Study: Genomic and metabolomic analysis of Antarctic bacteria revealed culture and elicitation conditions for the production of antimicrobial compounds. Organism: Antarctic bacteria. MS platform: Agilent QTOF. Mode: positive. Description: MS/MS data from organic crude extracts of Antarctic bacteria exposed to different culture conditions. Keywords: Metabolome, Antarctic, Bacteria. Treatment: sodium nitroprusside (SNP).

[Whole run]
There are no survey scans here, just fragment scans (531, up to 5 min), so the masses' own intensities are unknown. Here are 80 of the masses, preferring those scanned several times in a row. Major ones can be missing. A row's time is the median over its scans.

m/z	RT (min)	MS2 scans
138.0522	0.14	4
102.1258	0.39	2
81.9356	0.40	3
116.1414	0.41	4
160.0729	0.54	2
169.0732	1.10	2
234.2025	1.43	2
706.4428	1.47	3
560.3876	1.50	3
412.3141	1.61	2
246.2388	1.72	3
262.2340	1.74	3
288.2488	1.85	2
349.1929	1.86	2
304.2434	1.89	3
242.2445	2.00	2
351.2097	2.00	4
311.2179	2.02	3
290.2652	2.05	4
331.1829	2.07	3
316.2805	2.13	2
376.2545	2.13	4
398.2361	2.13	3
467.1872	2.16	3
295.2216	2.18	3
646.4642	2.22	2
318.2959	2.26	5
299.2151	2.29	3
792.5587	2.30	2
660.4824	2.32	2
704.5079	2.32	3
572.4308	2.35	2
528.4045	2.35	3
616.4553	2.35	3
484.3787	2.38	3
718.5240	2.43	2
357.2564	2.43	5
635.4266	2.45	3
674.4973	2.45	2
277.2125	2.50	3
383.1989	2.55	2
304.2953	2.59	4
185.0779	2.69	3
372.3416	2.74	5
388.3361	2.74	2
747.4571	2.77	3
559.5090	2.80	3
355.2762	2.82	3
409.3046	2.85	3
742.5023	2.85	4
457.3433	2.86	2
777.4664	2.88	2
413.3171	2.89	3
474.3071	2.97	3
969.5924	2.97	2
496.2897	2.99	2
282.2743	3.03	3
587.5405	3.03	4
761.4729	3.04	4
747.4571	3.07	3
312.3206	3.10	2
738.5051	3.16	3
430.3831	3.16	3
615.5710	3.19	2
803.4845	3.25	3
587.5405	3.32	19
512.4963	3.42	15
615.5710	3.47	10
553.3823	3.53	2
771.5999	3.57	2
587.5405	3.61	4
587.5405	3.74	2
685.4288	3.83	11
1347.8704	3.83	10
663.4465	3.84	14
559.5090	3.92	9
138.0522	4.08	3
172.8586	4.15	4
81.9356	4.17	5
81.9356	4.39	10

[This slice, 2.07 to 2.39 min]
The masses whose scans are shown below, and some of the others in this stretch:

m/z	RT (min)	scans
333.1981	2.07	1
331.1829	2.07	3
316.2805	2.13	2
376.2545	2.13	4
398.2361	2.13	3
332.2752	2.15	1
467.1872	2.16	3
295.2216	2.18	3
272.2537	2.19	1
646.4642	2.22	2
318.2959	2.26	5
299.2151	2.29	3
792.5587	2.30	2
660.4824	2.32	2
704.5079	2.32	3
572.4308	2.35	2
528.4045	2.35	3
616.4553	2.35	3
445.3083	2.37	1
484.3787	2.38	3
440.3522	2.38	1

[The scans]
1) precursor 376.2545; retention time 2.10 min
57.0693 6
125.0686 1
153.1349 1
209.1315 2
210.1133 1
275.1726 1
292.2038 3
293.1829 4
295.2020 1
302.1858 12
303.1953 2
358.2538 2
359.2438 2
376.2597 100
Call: [M+H]+ of C21H33N3O3, probably CC(C)(C)C(=O)Nc1cc(NC(=O)C(C)(C)C)cc(NC(=O)C(C)(C)C)c1. Class: Benzene and substituted derivatives.
Ranked candidates for C21H33N3O3 [M+H]+: CC(C)(C)C(=O)Nc1cc(NC(=O)C(C)(C)C)cc(NC(=O)C(C)(C)C)c1 (0.71) | something else (0.29)
Fragment ions: 57.0693: C4H9+ | 210.1133: C11H16NO3+ (loss of C10H18N2) | 275.1726: C16H23N2O2+ (loss of C5H11NO) | 293.1829: C16H25N2O3+ (loss of C5H9N) | 302.1858: C17H24N3O2+ (loss of C4H10O) | 303.1953: C19H27O3+ (loss of C2H7N3) | 376.2597: C21H34N3O3+ (precursor)

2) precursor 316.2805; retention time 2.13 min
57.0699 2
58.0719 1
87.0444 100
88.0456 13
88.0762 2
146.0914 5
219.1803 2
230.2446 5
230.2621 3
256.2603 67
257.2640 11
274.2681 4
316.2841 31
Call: Ion formula probably C18H38NO3+.
Fragment ions: 87.0444: C4H7O2+ | 256.2603: C16H34NO+ (loss of C2H4O2) | 316.2841: C18H38NO3+ (precursor)

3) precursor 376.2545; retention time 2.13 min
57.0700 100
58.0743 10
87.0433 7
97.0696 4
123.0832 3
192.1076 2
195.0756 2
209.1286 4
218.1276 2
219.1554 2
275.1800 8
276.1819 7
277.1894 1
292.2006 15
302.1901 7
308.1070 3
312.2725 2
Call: Tentatively CC(C)(C)C(=O)Nc1cc(NC(=O)C(C)(C)C)cc(NC(=O)C(C)(C)C)c1 (C21H33N3O3, [M+H]+). A better scan would help confirm this.
Ranked candidates for C21H33N3O3 [M+H]+: CC(C)(C)C(=O)Nc1cc(NC(=O)C(C)(C)C)cc(NC(=O)C(C)(C)C)c1 (0.57) | something else (0.43)
Fragment ions: 57.0700: C4H9+ | 87.0433: C4H7O2+ | 292.2006: C16H26N3O2+ (loss of C5H8O)

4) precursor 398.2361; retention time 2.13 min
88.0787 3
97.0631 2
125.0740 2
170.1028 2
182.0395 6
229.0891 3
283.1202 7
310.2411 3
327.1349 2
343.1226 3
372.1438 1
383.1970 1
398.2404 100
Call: Elutes with scan 1, and the two masses fit one molecule, C21H33N3O3, as [M+H]+ there and [M+Na]+ here. The ion is then C21H33N3NaO3+.

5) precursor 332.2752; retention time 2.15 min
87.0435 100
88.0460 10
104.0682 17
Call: Ion formula probably C18H38NO4+. This ion alone may not settle the call.
Fragment ions: 87.0435: C4H7O2+

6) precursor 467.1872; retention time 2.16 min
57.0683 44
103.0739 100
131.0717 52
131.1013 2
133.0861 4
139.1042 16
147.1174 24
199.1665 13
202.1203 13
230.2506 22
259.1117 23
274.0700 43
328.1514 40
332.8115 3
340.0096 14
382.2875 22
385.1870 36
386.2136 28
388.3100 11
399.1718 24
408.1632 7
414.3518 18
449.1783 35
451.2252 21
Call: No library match. No formula scored well. Losses from the precursor: H2O to 449.1783. Low-mass fragments fit 57.0683 C4H9+.

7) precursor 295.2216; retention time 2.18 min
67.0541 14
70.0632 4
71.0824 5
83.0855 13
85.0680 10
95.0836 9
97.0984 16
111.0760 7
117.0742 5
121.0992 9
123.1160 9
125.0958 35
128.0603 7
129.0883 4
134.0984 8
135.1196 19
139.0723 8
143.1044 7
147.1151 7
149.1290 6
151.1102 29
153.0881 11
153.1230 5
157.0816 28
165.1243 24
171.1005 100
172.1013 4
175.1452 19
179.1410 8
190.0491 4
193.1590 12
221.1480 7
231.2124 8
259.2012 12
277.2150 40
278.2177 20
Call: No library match. No formula scored well. Losses from the precursor: 2 H2O to 259.2012. Low-mass fragments fit 83.0855 C6H11+, 67.0541 C5H7+.

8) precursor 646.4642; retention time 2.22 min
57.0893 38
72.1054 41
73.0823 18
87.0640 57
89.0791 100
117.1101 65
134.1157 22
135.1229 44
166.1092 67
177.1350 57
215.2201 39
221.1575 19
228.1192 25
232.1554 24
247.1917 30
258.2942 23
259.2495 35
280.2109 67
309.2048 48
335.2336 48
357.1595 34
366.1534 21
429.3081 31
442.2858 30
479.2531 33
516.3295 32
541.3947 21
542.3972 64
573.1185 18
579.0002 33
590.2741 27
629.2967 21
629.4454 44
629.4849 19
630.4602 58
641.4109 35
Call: Ion formula probably C31H68NO12+. A better scan would help confirm this.

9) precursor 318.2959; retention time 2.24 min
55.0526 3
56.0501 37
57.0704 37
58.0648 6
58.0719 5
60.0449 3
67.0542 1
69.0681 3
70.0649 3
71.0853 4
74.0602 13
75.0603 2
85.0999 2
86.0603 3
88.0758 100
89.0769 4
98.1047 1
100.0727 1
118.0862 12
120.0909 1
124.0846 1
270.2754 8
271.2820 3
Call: Likely formula C18H40NO3 ([M]+, ion C18H40NO3+). Class: Organonitrogen compounds.
Ranked candidates: N,N-bis(2-hydroxyethyl)tetradecan-1-amine oxide, CCCCCCCCCCCCCC[N+]([O-])(CCO)CCO as [M+H]+ (0.07) | dodecyl-tris(2-hydroxyethyl)azanium, CCCCCCCCCCCC[N+](CCO)(CCO)CCO as [M]+ (0.03) | something else (0.90)
Fragment ions: 56.0501: C3H6N+ | 57.0704: C4H9+ | 58.0648: C3H8N+ | 71.0853: C5H11+ | 74.0602: C3H8NO+ | 88.0758: C4H10NO+ | 118.0862: C5H12NO2+

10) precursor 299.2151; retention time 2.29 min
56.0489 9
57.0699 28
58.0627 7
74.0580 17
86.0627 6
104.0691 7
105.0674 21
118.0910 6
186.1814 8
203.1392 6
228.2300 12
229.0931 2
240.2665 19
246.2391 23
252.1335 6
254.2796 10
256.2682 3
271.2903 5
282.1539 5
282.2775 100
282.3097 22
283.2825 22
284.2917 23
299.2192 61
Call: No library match. No formula scored well. Low-mass fragments fit 57.0699 C4H9+, 56.0489 C3H6N+.

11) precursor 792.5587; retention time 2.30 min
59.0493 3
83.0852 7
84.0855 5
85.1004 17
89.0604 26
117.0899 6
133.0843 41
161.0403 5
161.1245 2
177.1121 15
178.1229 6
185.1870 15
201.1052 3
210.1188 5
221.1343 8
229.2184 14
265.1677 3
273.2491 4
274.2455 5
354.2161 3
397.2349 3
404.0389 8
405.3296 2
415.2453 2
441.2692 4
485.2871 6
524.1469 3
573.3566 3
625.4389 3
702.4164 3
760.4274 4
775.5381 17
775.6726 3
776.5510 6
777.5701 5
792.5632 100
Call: Tentatively CCCCCCCCCCOCCOCCOCCOCCOCCOCCOCCOCCOCCOCCOCCOCCOCCOCCO or a related isomer (C38H78O15, [M+NH4]+). A better scan would help confirm this.
Fragment ions: 59.0493: C3H7O+ | 83.0852: C6H11+ | 85.1004: C6H13+ | 89.0604: C4H9O2+ | 117.0899: C6H13O2+ | 133.0843: C6H13O3+ | 177.1121: C8H17O4+ | 178.1229: C11H16NO+ | 397.2349: C25H33O4+ | 415.2453: C25H35O5+ | 775.5381: C38H79O15+ (loss of NH3) | 792.5632: C38H82NO15+ (precursor)

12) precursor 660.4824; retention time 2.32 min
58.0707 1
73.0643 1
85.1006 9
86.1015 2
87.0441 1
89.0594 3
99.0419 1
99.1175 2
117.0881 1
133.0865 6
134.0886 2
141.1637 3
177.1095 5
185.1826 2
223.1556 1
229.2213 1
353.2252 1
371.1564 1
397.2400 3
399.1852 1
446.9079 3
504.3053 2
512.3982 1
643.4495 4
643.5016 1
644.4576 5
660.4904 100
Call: Ion formula probably C32H70NO12+. A better scan would help confirm this.
Fragment ions: 73.0643: C4H9O+ | 85.1006: C6H13+ | 87.0441: C4H7O2+ | 89.0594: C4H9O2+ | 99.1175: C7H15+ | 133.0865: C6H13O3+ | 141.1637: C10H21+ | 644.4576: C31H66NO12+ (loss of CH4) | 660.4904: C32H70NO12+ (precursor)

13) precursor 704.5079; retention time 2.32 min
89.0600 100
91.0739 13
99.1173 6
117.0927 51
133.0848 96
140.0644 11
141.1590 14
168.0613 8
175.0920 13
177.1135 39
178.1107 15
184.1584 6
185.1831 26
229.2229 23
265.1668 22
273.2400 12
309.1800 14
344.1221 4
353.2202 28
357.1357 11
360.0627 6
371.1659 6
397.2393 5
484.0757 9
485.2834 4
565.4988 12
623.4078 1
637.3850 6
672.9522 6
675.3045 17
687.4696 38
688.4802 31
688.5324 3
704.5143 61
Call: Ion formula probably C34H74NO13+. A better scan would help confirm this.
Fragment ions: 89.0600: C4H9O2+ | 91.0739: C4H11O2+ | 99.1173: C7H15+ | 133.0848: C6H13O3+ | 273.2400: C16H33O3+ | 688.4802: C33H70NO13+ (loss of CH4) | 704.5143: C34H74NO13+ (precursor)

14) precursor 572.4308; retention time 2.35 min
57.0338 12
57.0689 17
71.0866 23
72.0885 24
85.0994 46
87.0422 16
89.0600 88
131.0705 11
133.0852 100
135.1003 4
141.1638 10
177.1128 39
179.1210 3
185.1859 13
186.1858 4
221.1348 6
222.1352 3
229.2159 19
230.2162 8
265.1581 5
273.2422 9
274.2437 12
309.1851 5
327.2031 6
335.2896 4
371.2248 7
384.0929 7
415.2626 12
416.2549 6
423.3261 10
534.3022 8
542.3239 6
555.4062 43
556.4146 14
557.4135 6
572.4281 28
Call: Tentatively CCCCCCCCCCOCCOCCOCCOCCOCCOCCOCCOCCOCCO or a related isomer (C28H58O10, [M+NH4]+). Class: Organooxygen compounds.
Fragment ions: 57.0338: C3H5O+ | 57.0689: C4H9+ | 71.0866: C5H11+ | 85.0994: C6H13+ | 87.0422: C4H7O2+ | 89.0600: C4H9O2+ | 131.0705: C6H11O3+ | 133.0852: C6H13O3+ | 135.1003: C6H15O3+ | 141.1638: C10H21+ | 177.1128: C8H17O4+ | 229.2159: C14H29O2+ | 265.1581: C19H21O+ | 273.2422: C16H33O3+ | 327.2031: C14H31O8+ | 371.2248: C16H35O9+ | 423.3261: C22H47O7+ (loss of C6H15NO3) | 555.4062: C28H59O10+ (loss of NH3) | 572.4281: C28H62NO10+ (precursor)

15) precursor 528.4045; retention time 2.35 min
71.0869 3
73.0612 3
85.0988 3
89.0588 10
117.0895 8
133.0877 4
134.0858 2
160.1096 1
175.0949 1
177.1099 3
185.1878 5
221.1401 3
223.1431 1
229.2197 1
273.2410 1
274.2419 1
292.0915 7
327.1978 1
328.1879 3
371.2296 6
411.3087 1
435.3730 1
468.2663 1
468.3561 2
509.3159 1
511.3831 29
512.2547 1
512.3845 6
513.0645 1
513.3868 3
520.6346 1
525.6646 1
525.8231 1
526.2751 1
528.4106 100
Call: Likely formula C26H54O9 ([M+NH4]+, ion C26H58NO9+). Class: Organooxygen compounds.
Ranked candidates for C26H54O9 [M+NH4]+: CCCCCCCCCCOCCOCCOCCOCCOCCOCCOCCOCCO (0.49) | CC(C)CCCCCCCOCCOCCOCCOCCOCCOCCOCCOCCO (0.05) | something else (0.46)
Fragment ions: 71.0869: C5H11+ | 89.0588: C4H9O2+ | 117.0895: C6H13O2+ | 177.1099: C8H17O4+ | 185.1878: C12H25O+ | 273.2410: C16H33O3+ | 371.2296: C16H35O9+ (loss of C10H23N) | 468.3561: C23H50NO8+ (loss of C3H8O) | 511.3831: C26H55O9+ (loss of NH3) | 528.4106: C26H58NO9+ (precursor)

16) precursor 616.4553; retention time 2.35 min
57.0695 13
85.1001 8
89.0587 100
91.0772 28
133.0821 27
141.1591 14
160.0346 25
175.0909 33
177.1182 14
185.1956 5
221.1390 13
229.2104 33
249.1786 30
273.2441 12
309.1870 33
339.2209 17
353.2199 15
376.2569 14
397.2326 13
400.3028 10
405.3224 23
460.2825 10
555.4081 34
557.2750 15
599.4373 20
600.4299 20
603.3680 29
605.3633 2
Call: Composition C30H66NO11+; not identified further. A better scan would help confirm this.

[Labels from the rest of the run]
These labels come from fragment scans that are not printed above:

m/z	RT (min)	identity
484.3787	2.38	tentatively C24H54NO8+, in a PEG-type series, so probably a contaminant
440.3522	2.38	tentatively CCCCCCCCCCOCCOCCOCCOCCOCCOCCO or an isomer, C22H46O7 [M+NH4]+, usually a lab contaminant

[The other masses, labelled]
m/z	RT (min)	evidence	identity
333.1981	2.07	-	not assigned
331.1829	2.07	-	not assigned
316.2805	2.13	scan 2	tentatively C18H38NO3+
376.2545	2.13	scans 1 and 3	likely CC(C)(C)C(=O)Nc1cc(NC(=O)C(C)(C)C)cc(NC(=O)C(C)(C)C)c1, C21H33N3O3 [M+H]+, usually a lab contaminant
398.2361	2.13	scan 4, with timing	probably [M+Na]+ of the molecule that gives 376.2545 (C21H33N3O3), usually a lab contaminant
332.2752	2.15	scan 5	tentatively C18H38NO4+
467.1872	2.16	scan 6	not assigned
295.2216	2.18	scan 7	not assigned
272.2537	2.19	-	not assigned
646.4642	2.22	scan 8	tentatively C31H68NO12+
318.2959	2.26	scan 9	probably C18H40NO3 [M]+
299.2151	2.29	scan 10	not assigned
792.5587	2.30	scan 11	tentatively CCCCCCCCCCOCCOCCOCCOCCOCCOCCOCCOCCOCCOCCOCCOCCOCCOCCO or an isomer, C38H78O15 [M+NH4]+, usually a lab contaminant
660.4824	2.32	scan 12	tentatively C32H70NO12+, in a PEG-type series, so probably a contaminant
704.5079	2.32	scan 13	tentatively C34H74NO13+, in a PEG-type series, so probably a contaminant
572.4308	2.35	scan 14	tentatively CCCCCCCCCCOCCOCCOCCOCCOCCOCCOCCOCCOCCO or an isomer, C28H58O10 [M+NH4]+, usually a lab contaminant
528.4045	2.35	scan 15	probably C26H54O9 [M+NH4]+, in a PEG-type series, so probably a contaminant
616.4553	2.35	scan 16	probably C30H66NO11+, in a PEG-type series, so probably a contaminant
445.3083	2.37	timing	probably [M+Na]+ of the molecule that gives 440.3522 (tentatively CCCCCCCCCCOCCOCCOCCOCCOCCOCCO or an isomer), usually a lab contaminant

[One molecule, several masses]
- At 2.13 min, 2 masses probably come from one molecule, likely CC(C)(C)C(=O)Nc1cc(NC(=O)C(C)(C)C)cc(NC(=O)C(C)(C)C)c1 (C21H33N3O3), usually a lab contaminant: 376.2545 [M+H]+ and 398.2361 [M+Na]+.
- At 2.38 min, 2 masses probably come from one molecule, tentatively CCCCCCCCCCOCCOCCOCCOCCOCCOCCO or an isomer (C22H46O7), usually a lab contaminant: 440.3522 [M+NH4]+ and 445.3083 [M+Na]+.